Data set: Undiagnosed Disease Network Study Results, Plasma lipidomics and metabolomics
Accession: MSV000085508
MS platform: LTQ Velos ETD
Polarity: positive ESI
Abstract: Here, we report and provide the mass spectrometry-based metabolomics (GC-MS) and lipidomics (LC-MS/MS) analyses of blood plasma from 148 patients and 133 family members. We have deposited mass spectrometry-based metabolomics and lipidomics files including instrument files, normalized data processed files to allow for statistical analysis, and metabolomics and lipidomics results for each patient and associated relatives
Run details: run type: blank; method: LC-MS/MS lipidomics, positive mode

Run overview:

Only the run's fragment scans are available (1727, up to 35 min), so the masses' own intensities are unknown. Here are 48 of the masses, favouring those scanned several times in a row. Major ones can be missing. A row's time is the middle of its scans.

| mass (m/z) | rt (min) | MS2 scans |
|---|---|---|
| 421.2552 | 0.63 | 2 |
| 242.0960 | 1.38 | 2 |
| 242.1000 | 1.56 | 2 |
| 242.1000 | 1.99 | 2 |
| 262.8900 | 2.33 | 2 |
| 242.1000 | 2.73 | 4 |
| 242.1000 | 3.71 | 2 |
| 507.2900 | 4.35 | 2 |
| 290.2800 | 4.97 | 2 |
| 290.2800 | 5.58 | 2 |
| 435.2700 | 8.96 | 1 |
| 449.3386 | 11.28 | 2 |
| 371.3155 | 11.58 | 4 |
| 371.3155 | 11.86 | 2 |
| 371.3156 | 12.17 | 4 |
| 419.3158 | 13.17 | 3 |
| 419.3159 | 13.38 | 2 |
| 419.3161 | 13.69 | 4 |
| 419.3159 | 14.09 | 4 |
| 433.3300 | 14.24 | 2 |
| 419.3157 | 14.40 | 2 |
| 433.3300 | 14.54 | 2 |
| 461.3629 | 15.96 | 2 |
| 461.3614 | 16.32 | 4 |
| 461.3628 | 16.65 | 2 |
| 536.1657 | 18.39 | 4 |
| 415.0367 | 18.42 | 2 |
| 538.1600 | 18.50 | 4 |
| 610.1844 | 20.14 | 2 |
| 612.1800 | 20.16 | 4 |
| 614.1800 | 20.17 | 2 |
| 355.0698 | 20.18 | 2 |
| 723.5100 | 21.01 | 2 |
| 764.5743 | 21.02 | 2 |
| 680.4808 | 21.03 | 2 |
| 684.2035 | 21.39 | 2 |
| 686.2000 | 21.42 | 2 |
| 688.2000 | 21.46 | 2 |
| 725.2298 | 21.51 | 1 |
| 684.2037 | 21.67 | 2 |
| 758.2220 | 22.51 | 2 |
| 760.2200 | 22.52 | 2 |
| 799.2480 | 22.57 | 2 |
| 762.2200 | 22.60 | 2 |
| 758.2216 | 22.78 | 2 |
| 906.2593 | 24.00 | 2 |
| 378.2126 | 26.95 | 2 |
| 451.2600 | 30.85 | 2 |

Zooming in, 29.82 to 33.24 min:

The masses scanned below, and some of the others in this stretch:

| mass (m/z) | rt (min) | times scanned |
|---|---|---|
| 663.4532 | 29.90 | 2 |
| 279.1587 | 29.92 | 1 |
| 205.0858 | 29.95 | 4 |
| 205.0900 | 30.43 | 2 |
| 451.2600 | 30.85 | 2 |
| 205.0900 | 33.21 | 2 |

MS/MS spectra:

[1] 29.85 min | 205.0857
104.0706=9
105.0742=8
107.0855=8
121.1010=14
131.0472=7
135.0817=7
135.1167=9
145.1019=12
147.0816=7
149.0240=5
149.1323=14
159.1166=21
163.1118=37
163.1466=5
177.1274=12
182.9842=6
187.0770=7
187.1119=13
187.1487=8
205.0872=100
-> The ion is C12H13O3+. A better scan would help confirm this.

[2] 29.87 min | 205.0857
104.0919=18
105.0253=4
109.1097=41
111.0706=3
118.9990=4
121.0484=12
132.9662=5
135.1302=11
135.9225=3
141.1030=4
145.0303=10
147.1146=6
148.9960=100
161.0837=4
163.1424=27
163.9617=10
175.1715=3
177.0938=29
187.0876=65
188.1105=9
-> The ion is C12H13O3+. A better scan would help confirm this. Some main peaks are unassigned, so the spectrum may be mixed.

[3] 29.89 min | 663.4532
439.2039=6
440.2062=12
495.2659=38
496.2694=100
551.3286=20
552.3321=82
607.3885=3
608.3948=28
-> [M+H]+ of C42H63O4P, probably Tris(2,4-di-tert-butylphenyl)phosphate, CC(C)(C)c1ccc(OP(=O)(Oc2ccc(C(C)(C)C)cc2C(C)(C)C)Oc2ccc(C(C)(C)C)cc2C(C)(C)C)c(C(C)(C)C)c1. Estimated probability 0.82. Likely class: Organic phosphoric acids and derivatives.
Possible structures for C42H63O4P [M+H]+ (probability):
  Tris(2,4-di-tert-butylphenyl)phosphate, CC(C)(C)c1ccc(OP(=O)(Oc2ccc(C(C)(C)C)cc2C(C)(C)C)Oc2ccc(C(C)(C)C)cc2C(C)(C)C)c(C(C)(C)C)c1 0.82
  not listed 0.18
Peak assignments:
  439.2039 C26H32O4P+
  495.2659 C30H40O4P+
  551.3286 C34H48O4P+
  552.3321 C34H49O4P+•
  608.3948 C38H57O4P+•

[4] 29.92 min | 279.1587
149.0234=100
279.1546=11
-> Likely Dibutyl phthalate, CCCCOC(=O)c1ccccc1C(=O)OCCCC or a close isomer (C16H22O4, [M+H]+). Estimated probability 0.77. Likely class: Benzene and substituted derivatives.
Peak assignments:
  149.0234 C8H5O3+

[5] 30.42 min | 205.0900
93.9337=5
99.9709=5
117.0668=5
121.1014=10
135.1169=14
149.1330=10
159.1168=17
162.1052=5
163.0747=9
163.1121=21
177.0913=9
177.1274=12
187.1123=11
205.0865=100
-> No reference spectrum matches. No confident formula. Fragments with one fitting formula: 159.1168 C12H15+.

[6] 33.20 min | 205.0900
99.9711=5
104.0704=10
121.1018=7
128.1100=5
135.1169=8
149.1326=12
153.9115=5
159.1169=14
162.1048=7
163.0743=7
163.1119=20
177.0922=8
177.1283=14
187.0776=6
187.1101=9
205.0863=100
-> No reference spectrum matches. No confident formula.

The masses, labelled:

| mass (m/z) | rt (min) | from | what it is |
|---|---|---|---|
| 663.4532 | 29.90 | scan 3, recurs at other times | likely Tris(2,4-di-tert-butylphenyl)phosphate, C42H63O4P [M+H]+, usually a lab contaminant (perhaps background, or a peak's tail) |
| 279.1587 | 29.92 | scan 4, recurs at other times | likely Dibutyl phthalate or an isomer, C16H22O4 [M+H]+, usually a lab contaminant (perhaps background, or a peak's tail) |
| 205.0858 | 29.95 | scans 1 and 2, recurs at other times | probably C12H13O3+ (perhaps background, or a peak's tail) |
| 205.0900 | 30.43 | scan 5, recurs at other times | unknown (perhaps background, or a peak's tail) |
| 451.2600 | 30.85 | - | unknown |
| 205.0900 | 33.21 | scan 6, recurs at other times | unknown (perhaps background, or a peak's tail) |